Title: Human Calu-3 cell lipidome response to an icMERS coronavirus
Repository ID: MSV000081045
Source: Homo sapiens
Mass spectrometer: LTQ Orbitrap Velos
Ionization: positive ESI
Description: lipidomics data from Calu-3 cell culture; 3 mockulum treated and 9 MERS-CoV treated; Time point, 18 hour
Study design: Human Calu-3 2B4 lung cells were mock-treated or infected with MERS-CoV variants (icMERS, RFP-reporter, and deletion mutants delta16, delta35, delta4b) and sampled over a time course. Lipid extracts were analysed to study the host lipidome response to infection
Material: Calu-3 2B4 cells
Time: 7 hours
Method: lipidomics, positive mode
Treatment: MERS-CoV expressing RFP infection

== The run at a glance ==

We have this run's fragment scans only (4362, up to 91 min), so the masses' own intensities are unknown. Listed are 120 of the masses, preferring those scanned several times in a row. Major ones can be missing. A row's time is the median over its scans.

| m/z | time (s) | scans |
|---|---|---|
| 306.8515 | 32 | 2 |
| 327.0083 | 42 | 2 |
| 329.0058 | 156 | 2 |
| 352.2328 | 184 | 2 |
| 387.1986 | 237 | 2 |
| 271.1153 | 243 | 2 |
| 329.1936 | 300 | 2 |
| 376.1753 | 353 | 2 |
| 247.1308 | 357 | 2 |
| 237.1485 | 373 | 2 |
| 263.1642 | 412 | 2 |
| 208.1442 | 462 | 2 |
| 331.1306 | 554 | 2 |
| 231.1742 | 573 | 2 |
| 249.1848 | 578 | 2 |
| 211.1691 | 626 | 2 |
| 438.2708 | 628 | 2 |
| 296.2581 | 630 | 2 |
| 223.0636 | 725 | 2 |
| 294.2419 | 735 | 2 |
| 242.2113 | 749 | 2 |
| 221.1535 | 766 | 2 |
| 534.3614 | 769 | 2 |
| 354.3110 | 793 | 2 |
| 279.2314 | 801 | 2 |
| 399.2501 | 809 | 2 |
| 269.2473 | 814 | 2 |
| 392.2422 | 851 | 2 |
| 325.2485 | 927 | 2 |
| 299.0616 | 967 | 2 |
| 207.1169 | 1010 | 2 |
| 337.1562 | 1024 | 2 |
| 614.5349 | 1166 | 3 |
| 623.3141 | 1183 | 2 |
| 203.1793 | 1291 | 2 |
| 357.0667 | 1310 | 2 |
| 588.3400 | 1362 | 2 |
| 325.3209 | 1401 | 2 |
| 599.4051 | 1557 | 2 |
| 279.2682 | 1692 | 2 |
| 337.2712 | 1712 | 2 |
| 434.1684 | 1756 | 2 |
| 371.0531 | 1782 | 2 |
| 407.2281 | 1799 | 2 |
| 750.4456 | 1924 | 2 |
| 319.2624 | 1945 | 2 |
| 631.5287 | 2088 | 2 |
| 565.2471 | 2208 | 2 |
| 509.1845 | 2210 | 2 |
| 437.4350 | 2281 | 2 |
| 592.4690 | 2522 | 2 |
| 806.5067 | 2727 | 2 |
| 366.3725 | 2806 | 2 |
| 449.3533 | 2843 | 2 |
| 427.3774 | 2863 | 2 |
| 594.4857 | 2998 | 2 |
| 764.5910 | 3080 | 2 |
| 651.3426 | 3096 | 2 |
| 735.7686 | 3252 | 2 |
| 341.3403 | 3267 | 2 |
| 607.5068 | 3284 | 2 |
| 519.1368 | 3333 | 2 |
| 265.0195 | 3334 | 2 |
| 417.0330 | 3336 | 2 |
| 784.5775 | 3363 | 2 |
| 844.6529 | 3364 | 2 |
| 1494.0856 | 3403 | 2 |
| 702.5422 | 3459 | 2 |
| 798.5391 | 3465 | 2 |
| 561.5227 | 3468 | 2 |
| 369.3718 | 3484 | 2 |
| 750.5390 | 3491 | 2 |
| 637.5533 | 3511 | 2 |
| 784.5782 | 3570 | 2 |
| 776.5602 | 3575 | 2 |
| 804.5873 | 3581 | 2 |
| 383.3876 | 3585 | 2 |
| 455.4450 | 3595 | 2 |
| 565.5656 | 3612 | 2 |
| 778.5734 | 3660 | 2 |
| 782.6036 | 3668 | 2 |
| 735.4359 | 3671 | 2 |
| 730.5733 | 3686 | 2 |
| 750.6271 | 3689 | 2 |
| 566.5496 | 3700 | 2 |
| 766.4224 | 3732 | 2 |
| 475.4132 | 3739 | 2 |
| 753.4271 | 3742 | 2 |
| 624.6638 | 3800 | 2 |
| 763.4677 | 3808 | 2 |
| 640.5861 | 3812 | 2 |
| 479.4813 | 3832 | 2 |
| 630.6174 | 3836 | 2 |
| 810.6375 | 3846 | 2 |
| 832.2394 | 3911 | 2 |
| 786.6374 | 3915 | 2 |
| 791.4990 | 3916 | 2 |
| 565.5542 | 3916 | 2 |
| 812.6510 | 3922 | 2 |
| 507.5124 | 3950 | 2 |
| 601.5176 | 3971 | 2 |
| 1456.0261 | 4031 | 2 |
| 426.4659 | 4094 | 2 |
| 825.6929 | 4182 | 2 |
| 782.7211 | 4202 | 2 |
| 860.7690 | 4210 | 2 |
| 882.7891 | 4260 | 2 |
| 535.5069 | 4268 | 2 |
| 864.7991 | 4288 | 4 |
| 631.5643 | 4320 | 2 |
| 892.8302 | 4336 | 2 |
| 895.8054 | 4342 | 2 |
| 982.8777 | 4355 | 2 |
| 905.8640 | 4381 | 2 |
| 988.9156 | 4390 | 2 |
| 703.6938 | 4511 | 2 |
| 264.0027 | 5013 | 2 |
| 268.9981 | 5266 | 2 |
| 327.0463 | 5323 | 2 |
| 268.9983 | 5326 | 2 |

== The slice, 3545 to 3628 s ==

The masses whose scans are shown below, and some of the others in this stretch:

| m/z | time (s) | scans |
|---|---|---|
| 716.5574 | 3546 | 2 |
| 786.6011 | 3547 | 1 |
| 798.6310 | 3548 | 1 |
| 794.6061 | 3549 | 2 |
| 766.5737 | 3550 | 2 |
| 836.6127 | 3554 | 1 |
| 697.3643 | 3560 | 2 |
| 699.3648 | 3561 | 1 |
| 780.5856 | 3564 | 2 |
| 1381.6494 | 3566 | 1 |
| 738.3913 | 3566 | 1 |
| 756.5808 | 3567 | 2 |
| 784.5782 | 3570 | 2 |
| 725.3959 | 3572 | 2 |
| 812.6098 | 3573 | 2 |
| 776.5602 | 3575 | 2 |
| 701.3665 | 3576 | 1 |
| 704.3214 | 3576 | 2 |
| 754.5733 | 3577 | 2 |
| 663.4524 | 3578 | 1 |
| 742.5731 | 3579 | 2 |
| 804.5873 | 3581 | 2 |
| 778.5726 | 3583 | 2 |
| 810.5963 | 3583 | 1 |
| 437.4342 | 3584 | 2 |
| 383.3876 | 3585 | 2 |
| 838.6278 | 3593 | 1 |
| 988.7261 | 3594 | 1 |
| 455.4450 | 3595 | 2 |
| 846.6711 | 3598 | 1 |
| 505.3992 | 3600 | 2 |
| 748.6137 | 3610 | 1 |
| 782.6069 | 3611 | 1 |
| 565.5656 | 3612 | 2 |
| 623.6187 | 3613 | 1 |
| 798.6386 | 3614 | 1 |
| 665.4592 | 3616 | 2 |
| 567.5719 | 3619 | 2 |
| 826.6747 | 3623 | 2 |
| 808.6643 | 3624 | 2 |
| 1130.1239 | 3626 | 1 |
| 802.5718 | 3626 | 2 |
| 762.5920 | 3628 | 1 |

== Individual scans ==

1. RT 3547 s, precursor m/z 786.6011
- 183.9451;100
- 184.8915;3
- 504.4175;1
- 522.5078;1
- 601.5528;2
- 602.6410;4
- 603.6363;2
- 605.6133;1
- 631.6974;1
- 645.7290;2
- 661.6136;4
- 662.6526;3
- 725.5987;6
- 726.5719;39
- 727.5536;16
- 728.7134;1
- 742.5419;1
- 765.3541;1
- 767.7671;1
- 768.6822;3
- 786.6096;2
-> Tentative composition C44H85NO8P+. A better scan would help confirm this. Some main peaks are unassigned, so the spectrum may be mixed.

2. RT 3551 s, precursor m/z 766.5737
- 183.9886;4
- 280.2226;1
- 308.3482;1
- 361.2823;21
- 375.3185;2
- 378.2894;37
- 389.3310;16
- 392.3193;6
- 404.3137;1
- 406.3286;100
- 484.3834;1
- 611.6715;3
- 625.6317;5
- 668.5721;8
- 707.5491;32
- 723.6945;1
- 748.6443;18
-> Tentative composition C44H81NO7P+.

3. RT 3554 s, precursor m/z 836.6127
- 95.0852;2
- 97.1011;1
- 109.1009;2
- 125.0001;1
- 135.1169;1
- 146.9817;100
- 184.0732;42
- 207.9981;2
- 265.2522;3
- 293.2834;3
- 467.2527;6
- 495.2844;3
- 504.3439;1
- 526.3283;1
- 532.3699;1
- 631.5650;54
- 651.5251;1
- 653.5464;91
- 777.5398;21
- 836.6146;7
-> Precursor loses C3H9N to 777.5398. Likely formula C46H88NO8P ([M+Na]+, ion C46H88NNaO8P+). Confidence 0.82. Class: Glycerophospholipids. A better scan would help confirm this.

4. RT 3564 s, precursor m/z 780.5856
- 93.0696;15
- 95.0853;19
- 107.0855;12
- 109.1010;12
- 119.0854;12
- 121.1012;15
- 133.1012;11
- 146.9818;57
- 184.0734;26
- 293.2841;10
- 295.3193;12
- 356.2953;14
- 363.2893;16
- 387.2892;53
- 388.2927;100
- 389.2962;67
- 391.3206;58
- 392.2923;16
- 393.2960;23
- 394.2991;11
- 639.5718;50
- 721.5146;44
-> Precursor loses C3H9N to 721.5146. By mass alone: 121.1012 C9H13+, 109.1010 C8H13+, 107.0855 C8H11+, 95.0853 C7H11+, 93.0696 C7H9+. Formula: undetermined. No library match.

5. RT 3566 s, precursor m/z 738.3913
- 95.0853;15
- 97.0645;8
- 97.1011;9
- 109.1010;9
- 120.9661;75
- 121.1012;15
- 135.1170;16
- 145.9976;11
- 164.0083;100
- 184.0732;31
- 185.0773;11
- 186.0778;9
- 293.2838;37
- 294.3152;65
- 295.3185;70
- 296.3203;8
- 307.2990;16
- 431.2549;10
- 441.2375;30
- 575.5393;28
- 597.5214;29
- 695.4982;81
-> By mass alone: 135.1170 C10H15+, 121.1012 C9H13+, 109.1010 C8H13+, 97.1011 C7H13+, 95.0853 C7H11+. Formula: undetermined. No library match.

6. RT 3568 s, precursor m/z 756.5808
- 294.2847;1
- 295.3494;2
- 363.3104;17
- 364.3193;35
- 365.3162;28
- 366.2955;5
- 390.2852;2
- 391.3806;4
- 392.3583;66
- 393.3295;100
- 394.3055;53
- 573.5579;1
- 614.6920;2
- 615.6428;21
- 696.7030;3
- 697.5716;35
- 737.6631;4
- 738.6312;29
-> Tentative composition C43H81NO7P+. What was isolated is the M+2 isotope of that ion.

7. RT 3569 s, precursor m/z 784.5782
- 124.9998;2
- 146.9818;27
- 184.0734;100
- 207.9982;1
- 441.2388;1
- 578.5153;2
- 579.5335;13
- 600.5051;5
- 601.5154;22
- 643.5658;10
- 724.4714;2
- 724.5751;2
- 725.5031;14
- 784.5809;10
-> Peaks explained: 601.5154 C37H70NaO4+, 146.9818 C2H5NaO4P+. Tentative composition C42H84NNaO8P+. Confidence 0.63. Class: Glycerophospholipids.

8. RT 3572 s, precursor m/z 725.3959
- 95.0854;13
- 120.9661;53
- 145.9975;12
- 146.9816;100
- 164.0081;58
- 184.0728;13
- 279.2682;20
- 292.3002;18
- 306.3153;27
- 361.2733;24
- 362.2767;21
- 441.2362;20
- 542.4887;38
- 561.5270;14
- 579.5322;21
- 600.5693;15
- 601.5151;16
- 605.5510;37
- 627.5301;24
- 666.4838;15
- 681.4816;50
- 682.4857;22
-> By mass alone: 95.0854 C7H11+. Formula: undetermined. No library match.

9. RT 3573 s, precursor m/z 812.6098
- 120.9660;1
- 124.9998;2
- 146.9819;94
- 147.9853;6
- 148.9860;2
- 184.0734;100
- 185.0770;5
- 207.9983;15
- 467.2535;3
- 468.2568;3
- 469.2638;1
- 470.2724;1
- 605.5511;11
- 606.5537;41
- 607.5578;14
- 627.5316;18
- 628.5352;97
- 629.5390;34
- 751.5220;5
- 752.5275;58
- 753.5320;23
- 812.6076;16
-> Fragment formulas: 207.9983 C3H8NNaO6P+, 146.9819 C2H5NaO4P+. Best formula C44H88NO8P as [M+Na]+; not identified further.

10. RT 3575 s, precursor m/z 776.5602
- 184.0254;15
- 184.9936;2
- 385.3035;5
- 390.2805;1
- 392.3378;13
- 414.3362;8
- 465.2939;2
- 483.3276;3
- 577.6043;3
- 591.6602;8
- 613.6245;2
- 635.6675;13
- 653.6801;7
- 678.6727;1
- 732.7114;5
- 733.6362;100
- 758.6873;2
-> Tentative composition C45H79NO7P+. A better scan would help confirm this. Some main peaks are unassigned, so the spectrum may be mixed.

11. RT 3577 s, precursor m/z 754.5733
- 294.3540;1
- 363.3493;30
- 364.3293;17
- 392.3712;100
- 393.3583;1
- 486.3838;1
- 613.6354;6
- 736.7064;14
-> The ion is C43H81NO7P+. A better scan would help confirm this. Some main peaks are unassigned, so the spectrum may be mixed.

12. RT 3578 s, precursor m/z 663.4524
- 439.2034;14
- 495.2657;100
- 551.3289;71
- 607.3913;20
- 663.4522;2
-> Precursor loses C4H8 to 607.3913. Assigned ions: 607.3913 C38H56O4P+, 551.3289 C34H48O4P+, 495.2657 C30H40O4P+. Likely Tris(2,4-di-tert-butylphenyl)phosphate, CC(C)(C)c1ccc(OP(=O)(Oc2ccc(C(C)(C)C)cc2C(C)(C)C)Oc2ccc(C(C)(C)C)cc2C(C)(C)C)c(C(C)(C)C)c1 or a close isomer (C42H63O4P, [M+H]+). Confidence 0.75. Class: Organic phosphoric acids and derivatives.
Ranked candidates for C42H63O4P [M+H]+:
0.40 Tris(2,4-di-tert-butylphenyl)phosphate, CC(C)(C)c1ccc(OP(=O)(Oc2ccc(C(C)(C)C)cc2C(C)(C)C)Oc2ccc(C(C)(C)C)cc2C(C)(C)C)c(C(C)(C)C)c1
0.04 tris(3,5-ditert-butylphenyl) phosphate, CC(C)(C)c1cc(OP(=O)(Oc2cc(C(C)(C)C)cc(C(C)(C)C)c2)Oc2cc(C(C)(C)C)cc(C(C)(C)C)c2)cc(C(C)(C)C)c1
0.56 other

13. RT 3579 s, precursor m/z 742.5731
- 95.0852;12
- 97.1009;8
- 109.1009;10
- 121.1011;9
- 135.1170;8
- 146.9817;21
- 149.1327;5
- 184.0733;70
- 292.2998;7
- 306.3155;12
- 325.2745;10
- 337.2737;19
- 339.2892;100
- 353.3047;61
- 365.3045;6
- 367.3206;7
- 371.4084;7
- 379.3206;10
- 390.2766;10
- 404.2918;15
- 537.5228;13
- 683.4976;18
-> Tentative composition C42H81NO7P+.

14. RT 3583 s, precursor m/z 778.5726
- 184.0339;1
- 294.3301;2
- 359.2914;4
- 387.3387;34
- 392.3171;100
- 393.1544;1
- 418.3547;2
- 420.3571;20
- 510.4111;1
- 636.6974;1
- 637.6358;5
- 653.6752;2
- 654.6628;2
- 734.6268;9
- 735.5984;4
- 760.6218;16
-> A weak lead: PE 40:4, C45H82NO8P, [M+H-H2O]+. A better scan would help confirm this. Confidence 0.65.

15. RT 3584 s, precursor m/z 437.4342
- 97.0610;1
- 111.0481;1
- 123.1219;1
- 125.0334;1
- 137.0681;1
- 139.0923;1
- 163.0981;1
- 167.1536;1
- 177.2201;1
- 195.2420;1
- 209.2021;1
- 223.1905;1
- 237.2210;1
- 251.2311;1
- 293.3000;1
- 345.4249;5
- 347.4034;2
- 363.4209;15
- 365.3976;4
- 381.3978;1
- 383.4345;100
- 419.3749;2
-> Tentative composition C29H57O2+. Another ion of the same compound would help confirm this. Some main peaks are unassigned, so the spectrum may be mixed.

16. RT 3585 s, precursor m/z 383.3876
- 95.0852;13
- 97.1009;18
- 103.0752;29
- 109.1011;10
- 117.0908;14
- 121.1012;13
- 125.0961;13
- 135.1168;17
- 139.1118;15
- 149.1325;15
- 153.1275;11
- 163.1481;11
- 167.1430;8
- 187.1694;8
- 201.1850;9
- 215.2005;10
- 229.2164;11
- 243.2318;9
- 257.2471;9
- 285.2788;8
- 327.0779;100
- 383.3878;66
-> Likely formula C25H50O2 ([M+H]+, ion C25H51O2+). Confidence 0.87.
Ranked candidates for C25H50O2 [M+H]+:
0.38 Methyl tetracosanoate, CCCCCCCCCCCCCCCCCCCCCCCC(=O)OC
0.62 other

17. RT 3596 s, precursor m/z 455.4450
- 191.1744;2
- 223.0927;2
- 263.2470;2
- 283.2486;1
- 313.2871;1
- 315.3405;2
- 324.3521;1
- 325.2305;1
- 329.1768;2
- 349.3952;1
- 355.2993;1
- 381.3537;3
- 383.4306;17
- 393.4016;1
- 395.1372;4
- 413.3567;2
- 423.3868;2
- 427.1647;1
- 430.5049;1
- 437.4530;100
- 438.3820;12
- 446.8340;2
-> Tentative composition C29H59O3+. A better scan would help confirm this.

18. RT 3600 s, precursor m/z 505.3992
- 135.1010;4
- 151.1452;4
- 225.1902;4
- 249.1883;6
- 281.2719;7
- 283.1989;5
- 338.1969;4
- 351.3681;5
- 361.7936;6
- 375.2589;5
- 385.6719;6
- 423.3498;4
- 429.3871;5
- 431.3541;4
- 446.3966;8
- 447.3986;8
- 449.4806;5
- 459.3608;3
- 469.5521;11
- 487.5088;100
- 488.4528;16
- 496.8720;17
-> Tentative composition C30H53N2O4+. A better scan would help confirm this.

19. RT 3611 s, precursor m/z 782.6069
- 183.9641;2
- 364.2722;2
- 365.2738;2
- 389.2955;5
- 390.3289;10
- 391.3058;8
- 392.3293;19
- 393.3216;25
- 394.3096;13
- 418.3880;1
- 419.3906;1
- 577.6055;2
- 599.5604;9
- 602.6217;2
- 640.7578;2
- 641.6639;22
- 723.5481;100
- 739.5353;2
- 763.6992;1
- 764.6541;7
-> Tentative composition C45H85NO7P+. A better scan would help confirm this. Some main peaks are unassigned, so the spectrum may be mixed.

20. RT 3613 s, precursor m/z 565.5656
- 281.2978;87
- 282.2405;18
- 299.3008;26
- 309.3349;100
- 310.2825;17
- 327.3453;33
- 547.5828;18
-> The ion is C36H73N2O2+. A better scan would help confirm this. Some main peaks are unassigned, so the spectrum may be mixed.

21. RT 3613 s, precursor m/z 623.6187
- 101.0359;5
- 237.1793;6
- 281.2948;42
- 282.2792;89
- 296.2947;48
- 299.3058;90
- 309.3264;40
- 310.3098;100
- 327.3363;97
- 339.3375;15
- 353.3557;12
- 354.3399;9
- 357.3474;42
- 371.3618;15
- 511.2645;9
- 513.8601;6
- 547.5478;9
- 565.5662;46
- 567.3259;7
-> Tentative composition C38H79N4O2+. A better scan would help confirm this. Confidence 0.72.
Ranked candidates for C38H78N4O2 [M+H]+:
0.27 CCCCCCCCCCCCCCCC(=O)NCCNCCNCCNC(=O)CCCCCCCCCCCCCCC
0.73 other

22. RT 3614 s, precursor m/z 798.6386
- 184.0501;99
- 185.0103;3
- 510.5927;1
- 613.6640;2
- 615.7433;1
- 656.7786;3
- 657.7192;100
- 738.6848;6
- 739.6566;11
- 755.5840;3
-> Tentative composition C46H89NO7P+. A better scan would help confirm this.

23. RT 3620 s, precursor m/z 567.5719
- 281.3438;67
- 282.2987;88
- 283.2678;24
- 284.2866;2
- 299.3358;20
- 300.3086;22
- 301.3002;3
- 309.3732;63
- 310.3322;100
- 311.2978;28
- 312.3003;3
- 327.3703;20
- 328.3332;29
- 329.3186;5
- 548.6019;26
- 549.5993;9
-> Tentative composition C36H73N2O2+. What was isolated is the M+2 isotope of that ion.

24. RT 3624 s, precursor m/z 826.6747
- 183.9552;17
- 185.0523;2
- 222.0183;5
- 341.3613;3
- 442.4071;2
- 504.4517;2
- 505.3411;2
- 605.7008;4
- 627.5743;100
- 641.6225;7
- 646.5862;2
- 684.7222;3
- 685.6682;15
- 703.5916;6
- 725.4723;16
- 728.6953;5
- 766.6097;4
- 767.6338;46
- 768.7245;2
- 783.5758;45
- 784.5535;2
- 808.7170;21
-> Tentative composition C48H92NO9+. A better scan would help confirm this.

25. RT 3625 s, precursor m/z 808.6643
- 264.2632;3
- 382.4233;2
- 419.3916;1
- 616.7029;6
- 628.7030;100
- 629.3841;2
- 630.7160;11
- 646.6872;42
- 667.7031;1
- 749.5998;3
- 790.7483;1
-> The ion is C48H90NO8+. A better scan would help confirm this. Some main peaks are unassigned, so the spectrum may be mixed.

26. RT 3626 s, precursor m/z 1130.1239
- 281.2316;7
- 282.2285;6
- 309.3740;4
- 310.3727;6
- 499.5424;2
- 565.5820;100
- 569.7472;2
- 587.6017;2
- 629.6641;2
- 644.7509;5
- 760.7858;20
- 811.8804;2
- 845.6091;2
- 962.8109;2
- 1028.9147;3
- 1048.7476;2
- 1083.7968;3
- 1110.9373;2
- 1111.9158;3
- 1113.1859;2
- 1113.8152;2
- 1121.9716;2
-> Tentative composition C72H145N4O4+. Another ion of the same compound would help confirm this. Some main peaks are unassigned, so the spectrum may be mixed.

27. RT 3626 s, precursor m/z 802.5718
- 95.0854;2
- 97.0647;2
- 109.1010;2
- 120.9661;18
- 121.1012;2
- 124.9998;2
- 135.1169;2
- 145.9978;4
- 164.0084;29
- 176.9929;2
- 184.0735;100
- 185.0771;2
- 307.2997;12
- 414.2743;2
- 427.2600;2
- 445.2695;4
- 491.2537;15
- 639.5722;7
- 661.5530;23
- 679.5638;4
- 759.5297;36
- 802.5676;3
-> Precursor loses C2H8NO4P to 661.5530. Tentative composition C45H82NNaO7P+. Confidence 0.88. Class: Glycerophospholipids.

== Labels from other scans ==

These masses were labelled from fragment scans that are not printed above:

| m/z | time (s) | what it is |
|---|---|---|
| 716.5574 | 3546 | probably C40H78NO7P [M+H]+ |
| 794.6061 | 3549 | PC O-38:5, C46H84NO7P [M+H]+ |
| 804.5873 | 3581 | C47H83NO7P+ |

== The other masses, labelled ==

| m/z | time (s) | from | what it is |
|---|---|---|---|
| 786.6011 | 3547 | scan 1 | tentatively C44H85NO8P+ (the spectrum may be mixed) |
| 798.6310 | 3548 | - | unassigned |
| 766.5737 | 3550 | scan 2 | tentatively C44H81NO7P+ |
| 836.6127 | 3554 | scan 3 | probably C46H88NO8P [M+Na]+ |
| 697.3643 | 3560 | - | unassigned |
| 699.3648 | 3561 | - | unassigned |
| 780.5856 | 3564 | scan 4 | unassigned |
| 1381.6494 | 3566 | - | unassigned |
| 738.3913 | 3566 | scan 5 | unassigned |
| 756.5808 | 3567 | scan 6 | perhaps an isotope peak of C43H81NO7P+ |
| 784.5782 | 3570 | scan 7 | tentatively C42H84NNaO8P+ |
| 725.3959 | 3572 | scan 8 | unassigned |
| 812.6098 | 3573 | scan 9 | probably C44H88NO8P [M+Na]+ |
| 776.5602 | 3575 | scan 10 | tentatively C45H79NO7P+ (the spectrum may be mixed) |
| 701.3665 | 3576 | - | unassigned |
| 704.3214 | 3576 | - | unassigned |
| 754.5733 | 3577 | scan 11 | probably C43H81NO7P+ (the spectrum may be mixed) |
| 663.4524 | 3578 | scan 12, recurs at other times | likely Tris(2,4-di-tert-butylphenyl)phosphate or an isomer, C42H63O4P [M+H]+, usually a lab contaminant (perhaps background, or a peak's tail) |
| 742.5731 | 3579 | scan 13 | tentatively C42H81NO7P+ |
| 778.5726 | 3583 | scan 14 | tentatively PE 40:4, C45H82NO8P [M+H-H2O]+ |
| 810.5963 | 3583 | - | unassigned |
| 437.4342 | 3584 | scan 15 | tentatively C29H57O2+ (the spectrum may be mixed) |
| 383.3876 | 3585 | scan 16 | probably C25H50O2 [M+H]+ |
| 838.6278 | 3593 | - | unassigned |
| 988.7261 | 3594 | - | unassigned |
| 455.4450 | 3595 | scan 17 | tentatively C29H59O3+ |
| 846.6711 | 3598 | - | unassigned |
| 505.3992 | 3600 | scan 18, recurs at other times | tentatively C30H53N2O4+ (perhaps background, or a peak's tail) |
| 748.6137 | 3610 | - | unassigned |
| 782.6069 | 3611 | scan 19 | tentatively C45H85NO7P+ (the spectrum may be mixed) |
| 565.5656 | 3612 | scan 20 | probably C36H73N2O2+ (the spectrum may be mixed) |
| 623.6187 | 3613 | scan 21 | tentatively C38H79N4O2+ |
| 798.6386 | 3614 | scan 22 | tentatively C46H89NO7P+ |
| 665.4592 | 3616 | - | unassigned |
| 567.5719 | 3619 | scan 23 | perhaps an isotope peak of C36H73N2O2+ |
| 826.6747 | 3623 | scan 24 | tentatively C48H92NO9+ |
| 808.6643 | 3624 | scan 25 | probably C48H90NO8+ (the spectrum may be mixed) |
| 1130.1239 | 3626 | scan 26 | tentatively C72H145N4O4+ (the spectrum may be mixed) |
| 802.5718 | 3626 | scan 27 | tentatively C45H82NNaO7P+ |
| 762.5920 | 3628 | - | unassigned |